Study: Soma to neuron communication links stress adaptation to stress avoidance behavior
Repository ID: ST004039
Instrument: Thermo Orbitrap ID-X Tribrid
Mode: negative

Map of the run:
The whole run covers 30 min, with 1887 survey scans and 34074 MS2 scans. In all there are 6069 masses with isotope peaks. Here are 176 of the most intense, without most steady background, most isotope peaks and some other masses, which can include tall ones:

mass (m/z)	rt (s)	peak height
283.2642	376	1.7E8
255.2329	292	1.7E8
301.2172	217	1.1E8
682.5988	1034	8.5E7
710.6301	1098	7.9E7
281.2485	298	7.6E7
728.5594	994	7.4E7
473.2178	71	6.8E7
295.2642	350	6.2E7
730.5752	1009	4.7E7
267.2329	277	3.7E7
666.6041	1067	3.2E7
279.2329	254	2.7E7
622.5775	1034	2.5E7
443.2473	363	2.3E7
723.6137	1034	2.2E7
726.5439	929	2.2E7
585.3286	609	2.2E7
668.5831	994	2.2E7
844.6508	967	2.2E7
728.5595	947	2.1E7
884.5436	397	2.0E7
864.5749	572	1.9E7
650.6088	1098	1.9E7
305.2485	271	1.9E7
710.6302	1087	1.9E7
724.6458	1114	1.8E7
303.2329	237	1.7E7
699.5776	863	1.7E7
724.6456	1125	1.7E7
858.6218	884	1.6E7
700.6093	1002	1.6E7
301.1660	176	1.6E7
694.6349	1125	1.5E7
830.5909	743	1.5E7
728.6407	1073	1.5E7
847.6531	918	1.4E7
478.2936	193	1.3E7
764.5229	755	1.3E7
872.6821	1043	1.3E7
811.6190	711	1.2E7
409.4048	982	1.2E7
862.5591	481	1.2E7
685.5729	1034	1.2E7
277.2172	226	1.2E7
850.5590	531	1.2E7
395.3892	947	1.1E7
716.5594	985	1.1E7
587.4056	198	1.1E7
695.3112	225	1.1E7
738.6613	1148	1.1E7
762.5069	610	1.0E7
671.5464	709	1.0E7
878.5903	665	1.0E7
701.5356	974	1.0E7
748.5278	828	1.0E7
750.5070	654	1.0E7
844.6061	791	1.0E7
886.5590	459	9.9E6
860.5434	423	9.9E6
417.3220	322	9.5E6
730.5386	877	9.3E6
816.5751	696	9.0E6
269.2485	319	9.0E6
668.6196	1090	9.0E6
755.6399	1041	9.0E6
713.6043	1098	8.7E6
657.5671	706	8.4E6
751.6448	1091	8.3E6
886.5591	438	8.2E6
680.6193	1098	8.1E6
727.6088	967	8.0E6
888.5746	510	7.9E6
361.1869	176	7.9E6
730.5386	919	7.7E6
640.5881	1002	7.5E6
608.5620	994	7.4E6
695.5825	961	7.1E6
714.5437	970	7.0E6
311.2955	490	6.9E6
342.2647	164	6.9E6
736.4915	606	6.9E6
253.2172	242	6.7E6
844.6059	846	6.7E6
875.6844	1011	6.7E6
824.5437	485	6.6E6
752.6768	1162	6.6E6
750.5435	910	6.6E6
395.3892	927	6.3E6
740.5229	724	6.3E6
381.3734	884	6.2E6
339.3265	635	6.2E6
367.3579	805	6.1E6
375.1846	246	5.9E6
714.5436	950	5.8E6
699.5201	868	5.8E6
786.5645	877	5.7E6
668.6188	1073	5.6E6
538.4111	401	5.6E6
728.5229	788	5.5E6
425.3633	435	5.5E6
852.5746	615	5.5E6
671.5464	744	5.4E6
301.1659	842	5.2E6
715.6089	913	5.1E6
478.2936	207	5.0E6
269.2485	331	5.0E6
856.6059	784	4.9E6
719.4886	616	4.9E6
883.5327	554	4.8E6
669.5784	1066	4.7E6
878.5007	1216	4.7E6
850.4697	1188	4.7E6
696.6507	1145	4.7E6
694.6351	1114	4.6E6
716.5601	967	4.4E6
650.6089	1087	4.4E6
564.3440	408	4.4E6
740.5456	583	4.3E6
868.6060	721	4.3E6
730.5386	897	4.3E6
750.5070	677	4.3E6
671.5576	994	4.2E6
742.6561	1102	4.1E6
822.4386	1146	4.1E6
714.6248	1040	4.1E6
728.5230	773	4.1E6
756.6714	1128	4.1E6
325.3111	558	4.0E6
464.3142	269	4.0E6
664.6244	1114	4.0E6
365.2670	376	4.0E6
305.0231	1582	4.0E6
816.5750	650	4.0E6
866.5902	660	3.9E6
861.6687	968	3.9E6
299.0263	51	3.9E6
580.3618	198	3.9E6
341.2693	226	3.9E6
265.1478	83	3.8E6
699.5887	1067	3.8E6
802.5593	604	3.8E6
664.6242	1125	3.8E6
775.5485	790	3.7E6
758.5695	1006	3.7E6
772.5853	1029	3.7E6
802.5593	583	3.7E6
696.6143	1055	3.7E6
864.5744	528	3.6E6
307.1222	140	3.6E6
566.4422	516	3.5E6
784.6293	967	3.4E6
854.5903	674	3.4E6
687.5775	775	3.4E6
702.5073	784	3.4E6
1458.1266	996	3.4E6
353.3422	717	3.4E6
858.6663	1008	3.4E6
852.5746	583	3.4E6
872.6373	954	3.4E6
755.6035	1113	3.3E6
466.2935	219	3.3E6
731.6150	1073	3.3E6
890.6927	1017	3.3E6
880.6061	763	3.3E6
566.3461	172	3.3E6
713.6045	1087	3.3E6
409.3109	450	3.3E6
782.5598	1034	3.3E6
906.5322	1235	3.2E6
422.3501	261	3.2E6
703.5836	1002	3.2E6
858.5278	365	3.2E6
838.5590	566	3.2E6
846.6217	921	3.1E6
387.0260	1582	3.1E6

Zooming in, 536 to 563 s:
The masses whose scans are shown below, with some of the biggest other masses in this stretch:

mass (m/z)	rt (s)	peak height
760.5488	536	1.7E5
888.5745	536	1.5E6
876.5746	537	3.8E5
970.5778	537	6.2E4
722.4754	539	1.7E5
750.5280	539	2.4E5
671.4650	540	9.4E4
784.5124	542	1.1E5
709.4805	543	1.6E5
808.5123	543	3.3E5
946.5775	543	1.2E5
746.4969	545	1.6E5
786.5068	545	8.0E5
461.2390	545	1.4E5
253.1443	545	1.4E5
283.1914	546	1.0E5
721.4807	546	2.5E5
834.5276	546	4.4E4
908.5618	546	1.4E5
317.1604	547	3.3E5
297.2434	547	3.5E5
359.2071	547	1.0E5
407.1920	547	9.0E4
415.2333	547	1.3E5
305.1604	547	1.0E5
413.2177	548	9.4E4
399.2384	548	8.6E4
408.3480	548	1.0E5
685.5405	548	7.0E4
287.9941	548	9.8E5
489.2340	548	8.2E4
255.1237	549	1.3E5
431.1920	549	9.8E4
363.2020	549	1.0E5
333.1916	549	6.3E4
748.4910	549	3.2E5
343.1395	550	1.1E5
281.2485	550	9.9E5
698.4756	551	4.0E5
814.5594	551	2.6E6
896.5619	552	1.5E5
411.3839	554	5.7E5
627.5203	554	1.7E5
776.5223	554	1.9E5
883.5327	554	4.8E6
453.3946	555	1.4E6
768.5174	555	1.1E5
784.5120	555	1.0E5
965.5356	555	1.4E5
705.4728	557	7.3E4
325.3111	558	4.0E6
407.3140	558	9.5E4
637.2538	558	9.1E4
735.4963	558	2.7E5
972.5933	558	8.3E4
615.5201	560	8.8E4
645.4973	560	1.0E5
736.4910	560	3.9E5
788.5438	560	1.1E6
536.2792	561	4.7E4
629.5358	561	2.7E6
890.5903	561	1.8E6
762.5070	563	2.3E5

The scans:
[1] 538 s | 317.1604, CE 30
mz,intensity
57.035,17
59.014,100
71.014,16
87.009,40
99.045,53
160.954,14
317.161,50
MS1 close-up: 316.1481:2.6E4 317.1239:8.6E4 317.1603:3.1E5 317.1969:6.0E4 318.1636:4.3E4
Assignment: The ion is C15H25O7-. Estimated probability 0.92.
Fragment ions: 317.161 C15H25O7- precursor | 99.045 C5H7O2- | 87.009 C3H3O3- | 71.014 C3H3O2- | 59.014 C2H3O2- | 57.035 C3H5O-

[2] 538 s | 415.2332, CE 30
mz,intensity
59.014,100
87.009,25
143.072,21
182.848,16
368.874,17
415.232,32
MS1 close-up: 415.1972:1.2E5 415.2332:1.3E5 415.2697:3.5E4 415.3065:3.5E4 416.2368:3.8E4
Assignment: The ion is C21H35O8-. Estimated probability 0.92.
Fragment ions: 415.232 C21H35O8- precursor | 143.072 C7H11O3- | 87.009 C3H3O3- | 59.014 C2H3O2-

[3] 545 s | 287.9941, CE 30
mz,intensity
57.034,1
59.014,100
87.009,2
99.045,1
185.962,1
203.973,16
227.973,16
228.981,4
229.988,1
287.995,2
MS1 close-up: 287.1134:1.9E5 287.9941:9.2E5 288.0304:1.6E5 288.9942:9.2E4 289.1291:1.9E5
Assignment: Tentative formulas, best first: C8H8N3O5P2-, score 0.68; C6H11NO8PS-, score 0.20. If right, neutral C8H9N3O5P2, [M-H]-. Assuming C8H8N3O5P2-: assigned product ions: 227.973 C6H4N3O3P2-, 203.973 C4H4N3O3P2-, 59.014 C2H3O2-. Mass differences fit C2H4O2 to 227.973.

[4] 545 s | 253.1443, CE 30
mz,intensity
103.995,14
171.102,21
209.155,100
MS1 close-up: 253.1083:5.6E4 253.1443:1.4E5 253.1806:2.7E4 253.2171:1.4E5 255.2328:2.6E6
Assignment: C14H21O4-; most likely C14H22O4 as [M-H]-. No structure assigned. Estimated probability 0.78. The spectrum may be mixed.
Fragment ions: 209.155 C13H21O2- loss of CO2 | 171.102 C9H15O3- loss of C5H6O
Structure candidates for C14H22O4 [M-H]-, most likely first: 0.26 C=C1C(=O)OC(CCCCCCCC)C1C(=O)O | 0.05 4-methyl-2-octyl-5-oxo-2H-furan-3-carboxylic acid, CCCCCCCCC1OC(=O)C(C)=C1C(=O)O | 0.69 something else

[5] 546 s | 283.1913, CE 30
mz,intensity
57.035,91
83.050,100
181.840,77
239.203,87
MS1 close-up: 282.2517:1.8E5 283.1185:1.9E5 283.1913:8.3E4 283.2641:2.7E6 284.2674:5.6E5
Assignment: C16H27O4-; most likely C16H28O4 as [M-H]-. No structure assigned. Estimated probability 0.75. The spectrum may be mixed.
Fragment ions: 83.050 C5H7O- | 57.035 C3H5O-
Structure candidates for C16H28O4 [M-H]-, most likely first: 0.18 Koninginin A, CCCCCCC1OC23OC1CCC2C(O)CCC3O | 0.12 10-Hexyl-11,12-dioxatricyclo[7.2.1.01,6]dodecane-2,3-diol, CCCCCCC1OC23OC1CCC2CCC(O)C3O | 0.04 Koninginin C, CCCCCCC1OC23OC1CCC2CC(O)CC3O | 0.03 2,7-dibutyloct-4-enedioic acid, CCCCC(CC=CCC(CCCC)C(=O)O)C(=O)O | 0.63 something else

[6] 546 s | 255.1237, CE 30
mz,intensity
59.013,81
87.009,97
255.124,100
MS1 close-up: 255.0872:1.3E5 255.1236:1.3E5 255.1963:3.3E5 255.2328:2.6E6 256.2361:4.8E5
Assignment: Tentative composition C13H19O5-. A better scan would help confirm this. Estimated probability 0.80. The spectrum may be mixed.
Fragment ions: 255.124 C13H19O5- precursor | 87.009 C3H3O3- loss of C10H16O2 | 59.013 C2H3O2- loss of C11H16O3

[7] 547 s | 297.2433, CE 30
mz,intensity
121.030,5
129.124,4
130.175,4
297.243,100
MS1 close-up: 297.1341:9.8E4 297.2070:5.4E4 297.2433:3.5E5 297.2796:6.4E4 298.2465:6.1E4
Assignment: Tentative composition C18H33O3-.

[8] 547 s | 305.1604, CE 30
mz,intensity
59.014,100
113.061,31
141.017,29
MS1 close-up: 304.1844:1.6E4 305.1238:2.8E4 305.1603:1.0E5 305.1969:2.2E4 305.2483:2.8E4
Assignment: Tentative composition C14H25O7-. A better scan would help confirm this. Estimated probability 0.74.
Fragment ions: 113.061 C6H9O2- loss of C8H16O5 | 59.014 C2H3O2-

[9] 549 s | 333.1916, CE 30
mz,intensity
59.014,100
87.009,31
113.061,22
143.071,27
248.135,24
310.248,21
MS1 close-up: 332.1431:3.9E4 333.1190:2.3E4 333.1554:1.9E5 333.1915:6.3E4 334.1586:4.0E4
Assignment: The ion is C16H29O7-. This ion alone may not settle the call. Estimated probability 0.95.
Fragment ions: 143.071 C7H11O3- loss of C9H18O4 | 113.061 C6H9O2- | 87.009 C3H3O3- | 59.014 C2H3O2-

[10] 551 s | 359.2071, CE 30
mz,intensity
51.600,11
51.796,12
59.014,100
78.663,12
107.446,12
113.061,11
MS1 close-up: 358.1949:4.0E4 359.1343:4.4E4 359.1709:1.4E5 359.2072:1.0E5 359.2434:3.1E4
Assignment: Tentative composition C18H31O7-. Estimated probability 0.80. The spectrum may be mixed.
Fragment ions: 113.061 C6H9O2- | 59.014 C2H3O2-

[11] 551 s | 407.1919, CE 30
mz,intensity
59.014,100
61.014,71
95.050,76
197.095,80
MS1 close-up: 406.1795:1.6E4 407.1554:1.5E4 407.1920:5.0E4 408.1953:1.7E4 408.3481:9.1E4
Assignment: Tentative composition C18H31O10-. Estimated probability 0.54.
Fragment ions: 95.050 C6H7O- | 59.014 C2H3O2-

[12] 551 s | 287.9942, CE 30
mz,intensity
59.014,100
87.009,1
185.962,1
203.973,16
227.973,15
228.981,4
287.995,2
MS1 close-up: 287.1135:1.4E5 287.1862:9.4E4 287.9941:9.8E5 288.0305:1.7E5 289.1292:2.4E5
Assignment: Tentative formulas, best first: C8H8N3O5P2-, score 0.66. If right, neutral C8H9N3O5P2, [M-H]-. Assuming C8H8N3O5P2-: fragment formulas: 227.973 C6H4N3O3P2-, 203.973 C4H4N3O3P2-, 59.014 C2H3O2-. Mass differences fit C2H4O2 to 227.973.

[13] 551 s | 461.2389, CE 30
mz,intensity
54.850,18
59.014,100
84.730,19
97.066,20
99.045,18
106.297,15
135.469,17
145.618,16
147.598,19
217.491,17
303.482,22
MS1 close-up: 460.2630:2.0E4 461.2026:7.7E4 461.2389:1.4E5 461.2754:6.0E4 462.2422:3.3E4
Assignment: The ion is C22H37O10-. Much of the strong signal is not assigned to this ion. The spectrum may be mixed.

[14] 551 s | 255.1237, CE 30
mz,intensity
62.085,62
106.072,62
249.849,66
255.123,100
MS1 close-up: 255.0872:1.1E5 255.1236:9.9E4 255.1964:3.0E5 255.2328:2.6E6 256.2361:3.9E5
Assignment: Tentative composition C13H19O5-. A better scan would help confirm this. The spectrum may be mixed.

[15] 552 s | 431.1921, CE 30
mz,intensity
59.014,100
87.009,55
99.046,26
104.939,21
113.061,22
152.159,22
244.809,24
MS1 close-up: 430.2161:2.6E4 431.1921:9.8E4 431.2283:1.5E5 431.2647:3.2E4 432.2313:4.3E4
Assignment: The ion is C20H31O10-. A better scan would help confirm this. Estimated probability 0.93. The spectrum may be mixed.
Fragment ions: 113.061 C6H9O2- | 99.046 C5H7O2- | 87.009 C3H3O3- | 59.014 C2H3O2-

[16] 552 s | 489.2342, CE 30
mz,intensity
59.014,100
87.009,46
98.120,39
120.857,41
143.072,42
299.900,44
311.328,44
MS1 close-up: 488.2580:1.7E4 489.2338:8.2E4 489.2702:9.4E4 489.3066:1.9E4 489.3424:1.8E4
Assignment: Tentative composition C23H37O11-. A better scan would help confirm this. Estimated probability 0.74. The spectrum may be mixed.
Fragment ions: 143.072 C7H11O3- | 87.009 C3H3O3- | 59.014 C2H3O2-

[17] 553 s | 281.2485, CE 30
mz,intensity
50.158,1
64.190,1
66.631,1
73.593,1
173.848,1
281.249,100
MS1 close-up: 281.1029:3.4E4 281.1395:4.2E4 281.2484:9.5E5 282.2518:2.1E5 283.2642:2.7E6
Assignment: Tentative composition C18H33O2-. A better scan would help confirm this.

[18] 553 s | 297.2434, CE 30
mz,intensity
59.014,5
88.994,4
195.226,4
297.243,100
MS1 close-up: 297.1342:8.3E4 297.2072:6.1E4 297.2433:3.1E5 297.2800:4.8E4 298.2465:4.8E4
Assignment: Tentative composition C18H33O3-.

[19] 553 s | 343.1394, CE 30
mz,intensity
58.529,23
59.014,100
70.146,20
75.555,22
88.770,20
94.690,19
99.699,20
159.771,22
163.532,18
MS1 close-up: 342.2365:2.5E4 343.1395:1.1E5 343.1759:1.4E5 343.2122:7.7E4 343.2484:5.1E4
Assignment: The ion is C16H23O8-. A better scan would help confirm this. Much of the strong signal is not assigned to this ion. The spectrum may be mixed.

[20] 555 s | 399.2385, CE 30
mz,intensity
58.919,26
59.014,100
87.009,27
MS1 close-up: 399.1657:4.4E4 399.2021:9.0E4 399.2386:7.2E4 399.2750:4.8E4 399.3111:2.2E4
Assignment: The ion is C21H35O7-. Estimated probability 0.93. The spectrum may be mixed.
Fragment ions: 87.009 C3H3O3- | 59.014 C2H3O2-

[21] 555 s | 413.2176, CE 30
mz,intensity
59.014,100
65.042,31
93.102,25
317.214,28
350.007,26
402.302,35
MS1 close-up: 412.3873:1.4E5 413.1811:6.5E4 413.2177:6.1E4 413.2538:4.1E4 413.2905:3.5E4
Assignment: Tentative composition C21H33O8-. A better scan would help confirm this. The spectrum may be mixed.

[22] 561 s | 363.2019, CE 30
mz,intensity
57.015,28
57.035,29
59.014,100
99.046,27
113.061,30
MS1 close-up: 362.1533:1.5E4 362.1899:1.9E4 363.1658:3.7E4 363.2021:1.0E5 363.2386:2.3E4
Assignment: The ion is C17H31O8-. Estimated probability 0.94.
Fragment ions: 113.061 C6H9O2- | 99.046 C5H7O2- | 59.014 C2H3O2- | 57.035 C3H5O-

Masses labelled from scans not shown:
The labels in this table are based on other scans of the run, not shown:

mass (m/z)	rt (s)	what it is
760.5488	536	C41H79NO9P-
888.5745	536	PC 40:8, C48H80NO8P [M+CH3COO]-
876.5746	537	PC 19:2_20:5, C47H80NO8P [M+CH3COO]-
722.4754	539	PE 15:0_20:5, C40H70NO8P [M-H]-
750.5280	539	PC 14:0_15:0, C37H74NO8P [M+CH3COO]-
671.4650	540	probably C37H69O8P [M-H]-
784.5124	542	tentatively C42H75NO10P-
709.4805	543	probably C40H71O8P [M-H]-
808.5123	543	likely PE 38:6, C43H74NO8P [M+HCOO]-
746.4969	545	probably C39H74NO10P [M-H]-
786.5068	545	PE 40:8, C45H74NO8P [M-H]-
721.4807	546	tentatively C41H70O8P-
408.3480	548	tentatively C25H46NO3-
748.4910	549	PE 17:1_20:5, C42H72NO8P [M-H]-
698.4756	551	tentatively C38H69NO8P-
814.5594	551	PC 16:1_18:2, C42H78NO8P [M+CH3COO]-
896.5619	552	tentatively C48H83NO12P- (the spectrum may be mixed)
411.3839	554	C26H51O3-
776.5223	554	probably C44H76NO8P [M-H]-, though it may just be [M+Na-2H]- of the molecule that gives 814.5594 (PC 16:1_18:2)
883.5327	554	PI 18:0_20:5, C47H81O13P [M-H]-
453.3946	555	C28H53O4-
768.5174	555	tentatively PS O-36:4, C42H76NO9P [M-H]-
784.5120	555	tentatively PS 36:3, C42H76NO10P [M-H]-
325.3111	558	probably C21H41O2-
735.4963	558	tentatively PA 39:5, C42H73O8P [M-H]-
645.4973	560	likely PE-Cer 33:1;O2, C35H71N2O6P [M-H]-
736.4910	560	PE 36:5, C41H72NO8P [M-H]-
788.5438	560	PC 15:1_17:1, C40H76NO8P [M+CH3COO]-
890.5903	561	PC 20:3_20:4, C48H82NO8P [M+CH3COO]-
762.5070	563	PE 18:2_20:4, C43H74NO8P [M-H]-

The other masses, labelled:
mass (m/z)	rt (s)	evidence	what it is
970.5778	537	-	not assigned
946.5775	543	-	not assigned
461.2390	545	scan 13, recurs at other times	probably C22H37O10- (the spectrum may be mixed) (perhaps background, or a peak's tail)
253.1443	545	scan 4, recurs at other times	probably C14H22O4 [M-H]- (the spectrum may be mixed) (perhaps background, or a peak's tail)
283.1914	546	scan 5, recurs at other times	probably C16H28O4 [M-H]- (the spectrum may be mixed) (perhaps background, or a peak's tail)
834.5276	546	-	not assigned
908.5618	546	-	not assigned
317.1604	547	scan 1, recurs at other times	C15H25O7- (perhaps background, or a peak's tail)
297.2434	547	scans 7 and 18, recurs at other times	tentatively C18H33O3- (perhaps background, or a peak's tail)
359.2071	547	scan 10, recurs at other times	tentatively C18H31O7- (the spectrum may be mixed) (perhaps background, or a peak's tail)
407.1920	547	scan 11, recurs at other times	tentatively C18H31O10- (perhaps background, or a peak's tail)
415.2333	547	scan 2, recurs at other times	C21H35O8- (perhaps background, or a peak's tail)
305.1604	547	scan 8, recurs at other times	tentatively C14H25O7- (perhaps background, or a peak's tail)
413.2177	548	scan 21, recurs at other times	tentatively C21H33O8- (the spectrum may be mixed) (perhaps background, or a peak's tail)
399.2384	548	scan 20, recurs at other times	C21H35O7- (the spectrum may be mixed) (perhaps background, or a peak's tail)
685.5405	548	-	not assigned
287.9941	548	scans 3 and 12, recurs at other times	not assigned (perhaps background, or a peak's tail)
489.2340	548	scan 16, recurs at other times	tentatively C23H37O11- (the spectrum may be mixed) (perhaps background, or a peak's tail)
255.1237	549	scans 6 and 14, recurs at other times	tentatively C13H19O5- (the spectrum may be mixed) (perhaps background, or a peak's tail)
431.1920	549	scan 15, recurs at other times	probably C20H31O10- (the spectrum may be mixed) (perhaps background, or a peak's tail)
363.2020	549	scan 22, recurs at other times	C17H31O8- (perhaps background, or a peak's tail)
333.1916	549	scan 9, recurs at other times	probably C16H29O7- (perhaps background, or a peak's tail)
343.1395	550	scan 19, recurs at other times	probably C16H23O8- (the spectrum may be mixed) (perhaps background, or a peak's tail)
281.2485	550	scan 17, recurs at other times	tentatively C18H33O2- (perhaps background, or a peak's tail)
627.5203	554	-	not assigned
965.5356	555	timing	probably [M-H+CH3COONa]- of the molecule that gives 883.5327 (PI 18:0_20:5)
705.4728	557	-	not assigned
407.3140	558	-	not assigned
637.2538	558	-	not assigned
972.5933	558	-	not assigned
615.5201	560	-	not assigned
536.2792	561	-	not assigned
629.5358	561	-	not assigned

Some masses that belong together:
- At 554 s, 2 masses probably come from one molecule, PI 18:0_20:5 (C47H81O13P): 883.5327 [M-H]- and 965.5356 [M-H+CH3COONa]-.